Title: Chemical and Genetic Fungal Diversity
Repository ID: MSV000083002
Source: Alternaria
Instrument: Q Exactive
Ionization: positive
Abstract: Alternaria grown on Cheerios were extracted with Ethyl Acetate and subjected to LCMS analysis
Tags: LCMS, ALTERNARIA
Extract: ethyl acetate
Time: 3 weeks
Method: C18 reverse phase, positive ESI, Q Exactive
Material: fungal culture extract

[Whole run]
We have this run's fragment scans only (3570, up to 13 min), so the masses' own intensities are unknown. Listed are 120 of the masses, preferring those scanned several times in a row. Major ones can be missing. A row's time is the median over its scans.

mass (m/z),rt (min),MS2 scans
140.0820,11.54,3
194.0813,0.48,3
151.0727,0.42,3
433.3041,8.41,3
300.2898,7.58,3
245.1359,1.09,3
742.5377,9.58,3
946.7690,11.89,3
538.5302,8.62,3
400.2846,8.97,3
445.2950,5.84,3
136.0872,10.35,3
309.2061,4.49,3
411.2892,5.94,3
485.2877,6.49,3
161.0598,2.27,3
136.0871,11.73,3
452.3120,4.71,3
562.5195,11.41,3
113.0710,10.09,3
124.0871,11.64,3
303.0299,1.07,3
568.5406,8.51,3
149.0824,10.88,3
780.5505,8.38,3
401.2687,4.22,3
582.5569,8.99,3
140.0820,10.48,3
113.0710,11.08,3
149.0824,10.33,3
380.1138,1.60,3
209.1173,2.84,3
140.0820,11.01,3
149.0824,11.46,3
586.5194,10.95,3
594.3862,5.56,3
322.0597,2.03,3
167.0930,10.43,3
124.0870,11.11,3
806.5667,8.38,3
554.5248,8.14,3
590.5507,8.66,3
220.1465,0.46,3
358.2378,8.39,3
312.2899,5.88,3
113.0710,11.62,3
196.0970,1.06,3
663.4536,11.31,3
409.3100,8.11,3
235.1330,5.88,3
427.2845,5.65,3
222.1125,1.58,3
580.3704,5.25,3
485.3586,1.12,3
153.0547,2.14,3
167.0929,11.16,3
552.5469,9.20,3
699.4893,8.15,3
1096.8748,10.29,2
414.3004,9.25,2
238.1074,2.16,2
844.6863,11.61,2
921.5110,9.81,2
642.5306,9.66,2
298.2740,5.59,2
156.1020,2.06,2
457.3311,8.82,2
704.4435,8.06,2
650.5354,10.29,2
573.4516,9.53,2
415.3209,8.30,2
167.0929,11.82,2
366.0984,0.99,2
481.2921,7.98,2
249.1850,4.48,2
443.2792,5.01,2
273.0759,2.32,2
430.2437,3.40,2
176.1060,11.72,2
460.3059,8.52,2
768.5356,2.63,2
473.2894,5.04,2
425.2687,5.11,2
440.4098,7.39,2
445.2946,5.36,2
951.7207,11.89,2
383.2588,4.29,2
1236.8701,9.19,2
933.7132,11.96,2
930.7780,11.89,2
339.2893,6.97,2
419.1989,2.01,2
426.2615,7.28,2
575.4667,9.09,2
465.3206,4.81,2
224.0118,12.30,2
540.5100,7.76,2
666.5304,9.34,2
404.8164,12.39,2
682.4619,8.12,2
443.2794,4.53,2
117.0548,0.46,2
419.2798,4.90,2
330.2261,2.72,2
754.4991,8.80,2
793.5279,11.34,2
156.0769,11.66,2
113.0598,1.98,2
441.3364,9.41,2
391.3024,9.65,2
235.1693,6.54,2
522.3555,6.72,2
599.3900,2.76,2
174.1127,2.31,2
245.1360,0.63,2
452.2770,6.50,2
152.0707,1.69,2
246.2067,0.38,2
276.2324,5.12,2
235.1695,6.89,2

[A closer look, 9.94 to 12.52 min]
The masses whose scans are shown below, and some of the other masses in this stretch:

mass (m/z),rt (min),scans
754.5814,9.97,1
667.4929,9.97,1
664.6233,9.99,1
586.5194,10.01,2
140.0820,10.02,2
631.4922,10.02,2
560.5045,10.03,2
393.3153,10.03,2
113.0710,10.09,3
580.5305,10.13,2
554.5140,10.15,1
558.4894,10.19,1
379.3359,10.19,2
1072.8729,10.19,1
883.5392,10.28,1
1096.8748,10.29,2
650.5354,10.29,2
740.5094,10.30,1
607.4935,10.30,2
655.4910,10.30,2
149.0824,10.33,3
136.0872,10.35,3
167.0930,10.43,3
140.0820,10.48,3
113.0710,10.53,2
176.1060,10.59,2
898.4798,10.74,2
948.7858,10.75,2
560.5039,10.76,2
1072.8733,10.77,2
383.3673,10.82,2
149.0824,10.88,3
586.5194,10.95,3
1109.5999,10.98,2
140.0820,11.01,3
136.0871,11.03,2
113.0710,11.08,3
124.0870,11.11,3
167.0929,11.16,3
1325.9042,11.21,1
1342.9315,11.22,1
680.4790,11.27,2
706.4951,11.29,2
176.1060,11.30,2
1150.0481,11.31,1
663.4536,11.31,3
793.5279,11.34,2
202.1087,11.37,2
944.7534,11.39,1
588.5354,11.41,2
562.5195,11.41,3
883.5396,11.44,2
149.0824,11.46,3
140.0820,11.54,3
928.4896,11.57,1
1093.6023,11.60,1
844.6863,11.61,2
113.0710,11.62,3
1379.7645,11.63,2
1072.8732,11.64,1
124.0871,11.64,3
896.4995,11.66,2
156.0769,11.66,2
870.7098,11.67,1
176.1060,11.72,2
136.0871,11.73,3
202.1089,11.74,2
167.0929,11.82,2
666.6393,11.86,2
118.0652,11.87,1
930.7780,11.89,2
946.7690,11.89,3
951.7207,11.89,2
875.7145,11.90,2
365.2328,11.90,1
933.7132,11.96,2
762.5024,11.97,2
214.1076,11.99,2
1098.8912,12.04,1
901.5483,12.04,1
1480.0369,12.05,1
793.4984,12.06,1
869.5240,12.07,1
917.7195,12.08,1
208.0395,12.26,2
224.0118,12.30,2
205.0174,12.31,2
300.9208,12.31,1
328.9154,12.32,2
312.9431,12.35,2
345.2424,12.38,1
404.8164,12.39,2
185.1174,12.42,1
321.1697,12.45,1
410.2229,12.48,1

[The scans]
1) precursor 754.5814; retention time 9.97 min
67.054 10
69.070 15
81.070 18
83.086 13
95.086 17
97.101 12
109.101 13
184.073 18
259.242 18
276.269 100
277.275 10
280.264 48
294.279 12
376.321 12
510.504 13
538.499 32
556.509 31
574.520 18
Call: C43H80NO9+; most likely C43H79NO9 as [M+H]+. No structure assigned.
Peak assignments: m/z 67.054 C5H7+ | m/z 69.070 C5H9+ | m/z 81.070 C6H9+ | m/z 83.086 C6H11+ | m/z 95.086 C7H11+ | m/z 97.101 C7H13+ | m/z 109.101 C8H13+ | m/z 259.242 C19H31+ | m/z 276.269 C19H34N+ | m/z 280.264 C18H34NO+ | m/z 294.279 C19H36NO+ | m/z 376.321 C24H42NO2+ | m/z 510.504 C36H64N+ | m/z 556.509 C37H66NO2+ loss of C6H14O7 | m/z 574.520 C37H68NO3+ loss of C6H12O6

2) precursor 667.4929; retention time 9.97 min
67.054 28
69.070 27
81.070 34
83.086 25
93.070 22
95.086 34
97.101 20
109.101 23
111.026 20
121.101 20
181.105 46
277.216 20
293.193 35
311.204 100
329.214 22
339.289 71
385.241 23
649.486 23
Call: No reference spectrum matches. Formula: undetermined. Low-mass fragments fit 109.101 C8H13+, 97.101 C7H13+, 95.086 C7H11+, 93.070 C7H9+, 83.086 C6H11+, 81.070 C6H9+, 69.070 C5H9+, 67.054 C5H7+.

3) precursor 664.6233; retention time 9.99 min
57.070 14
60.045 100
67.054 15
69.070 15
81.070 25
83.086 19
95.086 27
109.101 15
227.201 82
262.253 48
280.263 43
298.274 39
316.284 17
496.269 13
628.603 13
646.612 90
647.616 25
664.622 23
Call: C42H82NO4+; most likely C42H81NO4 as [M+H]+. No structure assigned.
Peak assignments: m/z 57.070 C4H9+ | m/z 60.045 C2H6NO+ | m/z 67.054 C5H7+ | m/z 69.070 C5H9+ | m/z 81.070 C6H9+ | m/z 83.086 C6H11+ | m/z 95.086 C7H11+ | m/z 109.101 C8H13+ | m/z 227.201 C14H27O2+ | m/z 262.253 C18H32N+ | m/z 280.263 C18H34NO+ | m/z 298.274 C18H36NO2+ | m/z 316.284 C18H38NO3+ | m/z 628.603 C42H78NO2+ loss of 2 H2O | m/z 646.612 C42H80NO3+ loss of H2O | m/z 664.622 precursor

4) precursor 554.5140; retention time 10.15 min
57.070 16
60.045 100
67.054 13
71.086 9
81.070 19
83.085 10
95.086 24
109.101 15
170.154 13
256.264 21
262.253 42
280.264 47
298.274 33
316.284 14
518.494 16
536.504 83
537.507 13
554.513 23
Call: Tentatively the lipid Cer 34:1;O3 (C34H67NO4, [M+H]+).
Peak assignments: m/z 57.070 C4H9+ | m/z 60.045 C2H6NO+ | m/z 67.054 C5H7+ | m/z 71.086 C5H11+ | m/z 81.070 C6H9+ | m/z 83.085 C6H11+ | m/z 95.086 C7H11+ | m/z 109.101 C8H13+ | m/z 170.154 C10H20NO+ | m/z 256.264 C16H34NO+ | m/z 262.253 C18H32N+ | m/z 280.264 C18H34NO+ | m/z 298.274 C18H36NO2+ | m/z 316.284 C18H38NO3+ | m/z 518.494 C34H64NO2+ loss of 2 H2O | m/z 536.504 C34H66NO3+ loss of H2O | m/z 554.513 precursor

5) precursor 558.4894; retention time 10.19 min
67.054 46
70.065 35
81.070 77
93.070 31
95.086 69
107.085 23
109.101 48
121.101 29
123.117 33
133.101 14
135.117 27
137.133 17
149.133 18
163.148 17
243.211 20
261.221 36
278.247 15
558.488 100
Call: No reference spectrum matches. Formula candidates: C36H64NO3+ 0.63. Under C36H64NO3+: assigned product ions: 278.247 C18H32NO+, 261.221 C18H29O+, 243.211 C18H27+, 163.148 C12H19+, 149.133 C11H17+, 137.133 C10H17+, 135.117 C10H15+, 133.101 C10H13+, 123.117 C9H15+, 109.101 C8H13+, 107.085 C8H11+, 95.086 C7H11+, 93.070 C7H9+, 81.070 C6H9+, 70.065 C4H8N+, 67.054 C5H7+.

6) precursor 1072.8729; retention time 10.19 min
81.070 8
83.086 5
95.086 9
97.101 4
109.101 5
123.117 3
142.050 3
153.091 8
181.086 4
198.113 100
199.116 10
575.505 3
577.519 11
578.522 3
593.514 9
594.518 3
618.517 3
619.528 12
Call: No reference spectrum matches. Formula: undetermined. Low-mass fragments fit 109.101 C8H13+, 95.086 C7H11+, 81.070 C6H9+.

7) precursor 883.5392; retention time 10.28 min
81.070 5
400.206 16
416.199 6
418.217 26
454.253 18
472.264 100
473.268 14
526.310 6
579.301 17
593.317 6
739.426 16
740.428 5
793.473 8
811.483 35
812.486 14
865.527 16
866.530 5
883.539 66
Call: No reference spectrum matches. Formula: undetermined. Neutral losses: H2O to 865.527. Low-mass fragments fit 81.070 C6H9+.

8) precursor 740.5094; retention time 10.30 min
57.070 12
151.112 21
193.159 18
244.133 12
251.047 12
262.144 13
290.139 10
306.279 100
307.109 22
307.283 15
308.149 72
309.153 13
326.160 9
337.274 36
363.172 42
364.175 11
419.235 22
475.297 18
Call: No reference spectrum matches. Formula: undetermined. Low-mass fragments fit 151.112 C10H15O+, 57.070 C4H9+.

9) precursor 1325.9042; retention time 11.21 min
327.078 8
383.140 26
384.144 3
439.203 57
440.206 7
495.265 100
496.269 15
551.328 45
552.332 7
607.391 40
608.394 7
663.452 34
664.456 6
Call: [2M+H]+ of C42H63O4P, probably Tris(2,4-di-tert-butylphenyl)phosphate, CC(C)(C)c1ccc(OP(=O)(Oc2ccc(C(C)(C)C)cc2C(C)(C)C)Oc2ccc(C(C)(C)C)cc2C(C)(C)C)c(C(C)(C)C)c1. Class: Organic phosphoric acids and derivatives. This ion alone may not settle the call.
Peak assignments: m/z 327.078 C18H16O4P+ | m/z 383.140 C22H24O4P+

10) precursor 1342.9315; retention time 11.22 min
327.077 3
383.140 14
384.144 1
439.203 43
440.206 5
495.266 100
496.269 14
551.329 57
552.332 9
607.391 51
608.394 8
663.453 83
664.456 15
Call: Comes out with scan 9, and together they fit one molecule, C42H63O4P, as [2M+H]+ there and [2M+NH4]+ here. So this ion is probably C84H130NO8P2+.

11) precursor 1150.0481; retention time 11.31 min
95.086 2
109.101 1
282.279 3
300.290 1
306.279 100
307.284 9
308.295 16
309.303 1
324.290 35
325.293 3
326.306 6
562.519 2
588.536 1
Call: Tentatively the lipid Cer 36:2;O2 (C36H69NO3, [2M+Na]+). This ion alone may not settle the call.
Peak assignments: m/z 306.279 C20H36NO+ | m/z 308.295 C20H38NO+ | m/z 324.290 C20H38NO2+ | m/z 326.306 C20H40NO2+

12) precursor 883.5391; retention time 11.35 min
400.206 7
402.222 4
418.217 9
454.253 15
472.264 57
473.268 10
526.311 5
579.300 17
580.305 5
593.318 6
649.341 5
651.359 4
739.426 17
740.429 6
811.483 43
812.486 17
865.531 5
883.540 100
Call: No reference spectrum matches. Formula: undetermined.

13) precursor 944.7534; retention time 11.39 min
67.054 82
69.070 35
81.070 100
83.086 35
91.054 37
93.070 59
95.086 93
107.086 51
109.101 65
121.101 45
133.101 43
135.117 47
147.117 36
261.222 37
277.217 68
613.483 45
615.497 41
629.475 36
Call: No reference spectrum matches. Formula: undetermined. Low-mass fragments fit 147.117 C11H15+, 135.117 C10H15+, 133.101 C10H13+, 109.101 C8H13+, 107.086 C8H11+, 95.086 C7H11+, 93.070 C7H9+, 91.054 C7H7+, 83.086 C6H11+, 81.070 C6H9+, 69.070 C5H9+, 67.054 C5H7+.

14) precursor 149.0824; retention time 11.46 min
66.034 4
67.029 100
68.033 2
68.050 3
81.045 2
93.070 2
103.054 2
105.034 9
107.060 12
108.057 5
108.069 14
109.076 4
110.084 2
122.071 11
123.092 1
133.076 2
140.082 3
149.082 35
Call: C7H9N4+; most likely C7H8N4 as [M+H]+. No structure assigned.
Possible structures for C7H8N4 [M+H]+ (probability): (4,6-Dimethylpyrimidin-2-yl)cyanamide, Cc1cc(C)nc(NC#N)n1 (0.18) | (2,6-dimethylpyrimidin-4-yl)cyanamide, Cc1cc(NC#N)nc(C)n1 (0.10) | 5,7-dimethyl-[1,2,4]triazolo[1,5-a]pyrimidine, Cc1cc(C)n2ncnc2n1 (0.06) | other (0.66)
Peak assignments: m/z 66.034 C4H4N+ loss of C3H5N3 | m/z 67.029 C3H3N2+ loss of C4H6N2 | m/z 107.060 C6H7N2+ loss of CH2N2 | m/z 108.057 C5H6N3+ loss of C2H3N | m/z 108.069 C6H8N2+• | m/z 109.076 C6H9N2+ loss of CN2 | m/z 122.071 C6H8N3+ loss of HCN | m/z 149.082 precursor

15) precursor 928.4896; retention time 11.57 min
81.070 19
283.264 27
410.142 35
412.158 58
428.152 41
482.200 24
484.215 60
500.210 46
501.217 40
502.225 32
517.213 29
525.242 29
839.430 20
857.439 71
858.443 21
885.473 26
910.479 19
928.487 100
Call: Ion formula probably C46H74NO18+. This scan alone may not settle the call.
Peak assignments: m/z 81.070 C6H9+ | m/z 283.264 C18H35O2+ | m/z 410.142 C16H26O12+• | m/z 482.200 C20H34O13+• | m/z 501.217 C20H37O14+ | m/z 517.213 C20H37O15+ | m/z 525.242 C22H39NO13+• | m/z 839.430 C42H65NO16+• | m/z 857.439 C42H67NO17+• | m/z 885.473 C44H71NO17+• | m/z 910.479 C46H72NO17+ loss of H2O | m/z 928.487 precursor

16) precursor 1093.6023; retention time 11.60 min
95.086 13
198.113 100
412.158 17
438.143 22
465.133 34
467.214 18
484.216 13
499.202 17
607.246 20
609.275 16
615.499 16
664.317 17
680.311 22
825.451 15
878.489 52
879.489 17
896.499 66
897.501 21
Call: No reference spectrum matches. Formula: undetermined. Low-mass fragments fit 95.086 C7H11+.

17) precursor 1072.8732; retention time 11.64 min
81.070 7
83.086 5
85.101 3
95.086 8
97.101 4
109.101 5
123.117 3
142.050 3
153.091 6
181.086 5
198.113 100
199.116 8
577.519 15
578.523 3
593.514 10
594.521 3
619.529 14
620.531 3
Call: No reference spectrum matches. Formula: undetermined. Low-mass fragments fit 109.101 C8H13+, 95.086 C7H11+, 81.070 C6H9+.

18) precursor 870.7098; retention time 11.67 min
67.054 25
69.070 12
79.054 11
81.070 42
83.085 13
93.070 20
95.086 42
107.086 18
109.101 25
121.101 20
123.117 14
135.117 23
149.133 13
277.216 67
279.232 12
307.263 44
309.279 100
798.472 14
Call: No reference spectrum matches. Formula: undetermined. Low-mass fragments fit 149.133 C11H17+, 135.117 C10H15+, 123.117 C9H15+, 109.101 C8H13+, 107.086 C8H11+, 95.086 C7H11+, 93.070 C7H9+, 83.085 C6H11+, 81.070 C6H9+, 79.054 C6H7+, 69.070 C5H9+, 67.054 C5H7+.

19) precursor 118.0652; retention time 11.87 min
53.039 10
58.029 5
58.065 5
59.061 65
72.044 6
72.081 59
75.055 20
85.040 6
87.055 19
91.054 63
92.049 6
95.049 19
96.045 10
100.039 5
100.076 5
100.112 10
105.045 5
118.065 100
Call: Ion formula probably C8H8N+.

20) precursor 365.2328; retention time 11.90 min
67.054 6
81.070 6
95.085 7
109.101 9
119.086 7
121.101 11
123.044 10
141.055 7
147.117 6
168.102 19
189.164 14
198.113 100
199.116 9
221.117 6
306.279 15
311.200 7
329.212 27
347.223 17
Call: C21H33O5+; most likely C21H32O5 as [M+H]+. No structure assigned. Some main peaks are unassigned, so the spectrum may be mixed.

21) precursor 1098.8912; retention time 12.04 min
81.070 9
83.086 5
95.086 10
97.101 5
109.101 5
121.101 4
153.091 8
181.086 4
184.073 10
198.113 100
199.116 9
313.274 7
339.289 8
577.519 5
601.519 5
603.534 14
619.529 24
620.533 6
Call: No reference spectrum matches. Formula: undetermined. Low-mass fragments fit 109.101 C8H13+, 95.086 C7H11+, 83.086 C6H11+, 81.070 C6H9+.

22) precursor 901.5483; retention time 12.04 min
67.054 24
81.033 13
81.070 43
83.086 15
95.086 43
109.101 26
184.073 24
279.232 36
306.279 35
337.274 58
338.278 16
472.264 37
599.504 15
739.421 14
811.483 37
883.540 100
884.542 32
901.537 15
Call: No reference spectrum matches. Formula: undetermined. Neutral losses: H2O to 883.540. Low-mass fragments fit 109.101 C8H13+, 95.086 C7H11+, 83.086 C6H11+, 81.070 C6H9+, 81.033 C5H5O+, 67.054 C5H7+.

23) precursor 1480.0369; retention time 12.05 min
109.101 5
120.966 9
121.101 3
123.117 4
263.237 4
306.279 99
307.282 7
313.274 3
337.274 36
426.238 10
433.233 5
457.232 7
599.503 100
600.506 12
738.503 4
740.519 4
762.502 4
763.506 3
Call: The ion is C82H149N2O16P2+. Class: Glycerophospholipids. This ion alone may not settle the call.
Peak assignments: m/z 109.101 C8H13+ | m/z 263.237 C18H31O+ | m/z 306.279 C20H36NO+ | m/z 337.274 C21H37O3+

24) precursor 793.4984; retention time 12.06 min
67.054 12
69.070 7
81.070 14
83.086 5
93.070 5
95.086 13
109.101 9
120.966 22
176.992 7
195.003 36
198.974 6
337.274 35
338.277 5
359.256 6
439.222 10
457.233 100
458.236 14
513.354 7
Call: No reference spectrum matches. Formula: undetermined. Low-mass fragments fit 109.101 C8H13+, 95.086 C7H11+, 83.086 C6H11+, 81.070 C6H9+, 69.070 C5H9+, 67.054 C5H7+.

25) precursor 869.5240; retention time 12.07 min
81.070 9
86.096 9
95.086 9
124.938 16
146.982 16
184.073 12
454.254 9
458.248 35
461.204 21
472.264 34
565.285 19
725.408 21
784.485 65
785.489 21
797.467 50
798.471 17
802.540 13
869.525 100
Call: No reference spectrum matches. Formula: undetermined. Low-mass fragments fit 95.086 C7H11+, 86.096 C5H12N+, 81.070 C6H9+.

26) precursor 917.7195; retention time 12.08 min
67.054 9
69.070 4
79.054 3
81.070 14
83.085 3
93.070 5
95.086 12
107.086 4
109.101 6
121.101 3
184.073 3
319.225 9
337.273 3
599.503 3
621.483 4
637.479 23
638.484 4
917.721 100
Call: Ion formula probably C57H98NaO7+.
Peak assignments: m/z 67.054 C5H7+ | m/z 69.070 C5H9+ | m/z 79.054 C6H7+ | m/z 81.070 C6H9+ | m/z 83.085 C6H11+ | m/z 93.070 C7H9+ | m/z 95.086 C7H11+ | m/z 107.086 C8H11+ | m/z 109.101 C8H13+ | m/z 319.225 C18H32NaO3+ | m/z 337.273 C19H38NaO3+ | m/z 637.479 C39H66NaO5+ | m/z 917.721 precursor

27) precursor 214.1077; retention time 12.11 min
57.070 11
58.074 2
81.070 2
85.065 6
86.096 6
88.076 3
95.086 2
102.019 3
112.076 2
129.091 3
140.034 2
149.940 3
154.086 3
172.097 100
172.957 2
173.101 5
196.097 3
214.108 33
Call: C10H16NO4+; most likely C10H15NO4 as [M+H]+. No structure assigned.
Peak assignments: m/z 57.070 C4H9+ loss of C6H7NO4 | m/z 85.065 C5H9O+ loss of C5H7NO3 | m/z 86.096 C5H12N+ loss of C5H4O4 | m/z 172.097 C8H14NO3+ loss of C2H2O | m/z 214.108 precursor

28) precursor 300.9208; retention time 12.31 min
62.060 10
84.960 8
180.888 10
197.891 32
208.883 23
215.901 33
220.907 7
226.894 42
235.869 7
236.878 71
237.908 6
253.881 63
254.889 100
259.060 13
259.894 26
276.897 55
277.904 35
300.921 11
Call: Likely inorganic or metal-containing ion.

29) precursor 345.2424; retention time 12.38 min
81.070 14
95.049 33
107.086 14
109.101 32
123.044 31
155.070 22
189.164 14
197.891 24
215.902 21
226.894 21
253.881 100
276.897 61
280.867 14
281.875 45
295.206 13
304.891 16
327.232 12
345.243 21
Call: The ion is C22H33O3+. Some main peaks are unassigned, so the spectrum may be mixed.

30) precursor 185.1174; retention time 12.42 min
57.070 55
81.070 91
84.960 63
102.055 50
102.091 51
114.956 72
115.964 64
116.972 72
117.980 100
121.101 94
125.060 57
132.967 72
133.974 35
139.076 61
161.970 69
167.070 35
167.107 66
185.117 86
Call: C10H17O3+; most likely C10H16O3 as [M+H]+. No structure assigned. Some main peaks are unassigned, so the spectrum may be mixed.

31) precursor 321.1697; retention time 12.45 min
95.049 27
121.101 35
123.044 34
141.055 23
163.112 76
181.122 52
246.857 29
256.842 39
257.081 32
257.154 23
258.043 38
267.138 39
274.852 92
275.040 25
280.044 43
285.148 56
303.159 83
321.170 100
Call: C18H25O5+; most likely C18H24O5 as [M+H]+. No structure assigned.
Peak assignments: m/z 95.049 C6H7O+ | m/z 123.044 C7H7O2+ loss of C11H18O3 | m/z 141.055 C7H9O3+ loss of C11H16O2 | m/z 163.112 C11H15O+ loss of C7H10O4 | m/z 181.122 C11H17O2+ loss of C7H8O3 | m/z 257.154 C17H21O2+ loss of CH2O2 + H2O | m/z 267.138 C18H19O2+ loss of 3 H2O | m/z 285.148 C18H21O3+ loss of 2 H2O | m/z 303.159 C18H23O4+ loss of H2O | m/z 321.170 precursor

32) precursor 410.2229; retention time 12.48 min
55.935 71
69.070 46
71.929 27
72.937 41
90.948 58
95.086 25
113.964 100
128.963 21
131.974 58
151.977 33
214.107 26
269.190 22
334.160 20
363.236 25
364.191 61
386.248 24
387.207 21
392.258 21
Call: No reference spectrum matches. Formula: undetermined. Low-mass fragments fit 95.086 C7H11+, 69.070 C5H9+.

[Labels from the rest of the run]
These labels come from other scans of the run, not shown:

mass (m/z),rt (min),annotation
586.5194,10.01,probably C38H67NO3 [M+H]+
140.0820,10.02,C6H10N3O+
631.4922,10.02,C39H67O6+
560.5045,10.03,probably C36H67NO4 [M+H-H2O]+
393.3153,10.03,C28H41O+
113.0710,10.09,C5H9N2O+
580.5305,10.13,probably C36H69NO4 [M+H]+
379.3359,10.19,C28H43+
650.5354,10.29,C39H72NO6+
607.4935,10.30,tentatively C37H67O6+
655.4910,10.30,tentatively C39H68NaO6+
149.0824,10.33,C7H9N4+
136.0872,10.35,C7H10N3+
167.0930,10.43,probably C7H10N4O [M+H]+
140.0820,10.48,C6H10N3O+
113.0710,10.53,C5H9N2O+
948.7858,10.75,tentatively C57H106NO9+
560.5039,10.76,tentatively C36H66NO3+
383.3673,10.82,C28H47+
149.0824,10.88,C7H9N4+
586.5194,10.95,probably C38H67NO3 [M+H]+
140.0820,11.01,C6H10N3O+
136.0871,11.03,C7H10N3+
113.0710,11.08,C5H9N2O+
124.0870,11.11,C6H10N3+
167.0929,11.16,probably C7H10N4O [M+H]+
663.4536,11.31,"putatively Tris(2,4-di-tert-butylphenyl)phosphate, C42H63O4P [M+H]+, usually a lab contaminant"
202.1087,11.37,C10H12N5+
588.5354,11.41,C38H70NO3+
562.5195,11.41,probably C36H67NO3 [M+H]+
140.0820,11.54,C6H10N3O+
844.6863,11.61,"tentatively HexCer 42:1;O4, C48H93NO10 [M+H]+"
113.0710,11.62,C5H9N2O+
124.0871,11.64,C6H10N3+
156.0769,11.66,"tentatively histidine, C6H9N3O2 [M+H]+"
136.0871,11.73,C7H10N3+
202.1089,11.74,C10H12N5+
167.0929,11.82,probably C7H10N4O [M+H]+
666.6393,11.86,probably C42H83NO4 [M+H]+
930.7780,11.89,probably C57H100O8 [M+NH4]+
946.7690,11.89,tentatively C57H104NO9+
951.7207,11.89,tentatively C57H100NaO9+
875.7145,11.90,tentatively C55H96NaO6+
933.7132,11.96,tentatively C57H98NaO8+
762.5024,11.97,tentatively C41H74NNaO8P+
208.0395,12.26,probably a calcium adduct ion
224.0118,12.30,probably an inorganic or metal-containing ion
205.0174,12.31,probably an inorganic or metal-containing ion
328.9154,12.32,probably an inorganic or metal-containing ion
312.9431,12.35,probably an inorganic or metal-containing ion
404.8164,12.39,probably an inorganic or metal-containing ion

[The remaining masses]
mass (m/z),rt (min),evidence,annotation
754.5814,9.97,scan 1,probably C43H79NO9 [M+H]+
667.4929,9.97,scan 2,unassigned
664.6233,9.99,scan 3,probably C42H81NO4 [M+H]+
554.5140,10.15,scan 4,"tentatively Cer 34:1;O3, C34H67NO4 [M+H]+"
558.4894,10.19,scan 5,unassigned
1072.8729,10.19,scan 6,unassigned
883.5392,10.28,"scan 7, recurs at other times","unassigned (perhaps background, or a peak's tail)"
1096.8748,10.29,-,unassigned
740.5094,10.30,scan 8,unassigned
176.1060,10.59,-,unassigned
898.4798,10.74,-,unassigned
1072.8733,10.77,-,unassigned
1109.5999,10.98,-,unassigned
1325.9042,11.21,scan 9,"likely Tris(2,4-di-tert-butylphenyl)phosphate, C42H63O4P [2M+H]+, usually a lab contaminant"
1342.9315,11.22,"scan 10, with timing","probably [2M+NH4]+ of the molecule that gives 1325.9042 (likely Tris(2,4-di-tert-butylphenyl)phosphate), usually a lab contaminant"
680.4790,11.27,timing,"probably [M+NH4]+ of the molecule that gives 663.4536 (putatively Tris(2,4-di-tert-butylphenyl)phosphate), usually a lab contaminant"
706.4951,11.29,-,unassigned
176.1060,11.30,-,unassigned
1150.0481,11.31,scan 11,"tentatively Cer 36:2;O2, C36H69NO3 [2M+Na]+"
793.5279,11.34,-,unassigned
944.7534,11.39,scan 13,unassigned
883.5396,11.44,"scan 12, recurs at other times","unassigned (perhaps background, or a peak's tail)"
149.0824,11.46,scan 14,probably C7H8N4 [M+H]+
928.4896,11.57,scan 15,tentatively C46H74NO18+
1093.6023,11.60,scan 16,unassigned
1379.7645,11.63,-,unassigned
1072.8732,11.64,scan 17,unassigned
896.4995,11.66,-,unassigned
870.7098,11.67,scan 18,unassigned
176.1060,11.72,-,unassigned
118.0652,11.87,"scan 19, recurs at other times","tentatively C8H8N+ (perhaps background, or a peak's tail)"
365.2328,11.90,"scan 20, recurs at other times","probably C21H32O5 [M+H]+ (the spectrum may be mixed) (perhaps background, or a peak's tail)"
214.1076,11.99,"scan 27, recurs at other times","probably C10H15NO4 [M+H]+ (perhaps background, or a peak's tail)"
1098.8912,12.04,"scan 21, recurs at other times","unassigned (perhaps background, or a peak's tail)"
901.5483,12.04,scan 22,unassigned
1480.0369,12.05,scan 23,probably C82H149N2O16P2+
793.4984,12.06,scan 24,unassigned
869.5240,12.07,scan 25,unassigned
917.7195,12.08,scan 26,tentatively C57H98NaO7+
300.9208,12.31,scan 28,probably an inorganic or metal-containing ion
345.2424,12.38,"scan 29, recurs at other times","probably C22H33O3+ (the spectrum may be mixed) (perhaps background, or a peak's tail)"
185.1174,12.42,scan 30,probably C10H16O3 [M+H]+ (the spectrum may be mixed)
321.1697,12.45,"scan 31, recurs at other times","probably C18H24O5 [M+H]+ (perhaps background, or a peak's tail)"
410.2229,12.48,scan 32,unassigned

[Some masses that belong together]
- At 11.21 min, 2 masses probably come from one molecule, likely Tris(2,4-di-tert-butylphenyl)phosphate (C42H63O4P), usually a lab contaminant: 1325.9042 [2M+H]+ and 1342.9315 [2M+NH4]+.
- At 11.31 min, 2 masses probably come from one molecule, putatively Tris(2,4-di-tert-butylphenyl)phosphate (C42H63O4P), usually a lab contaminant: 663.4536 [M+H]+ and 680.4790 [M+NH4]+.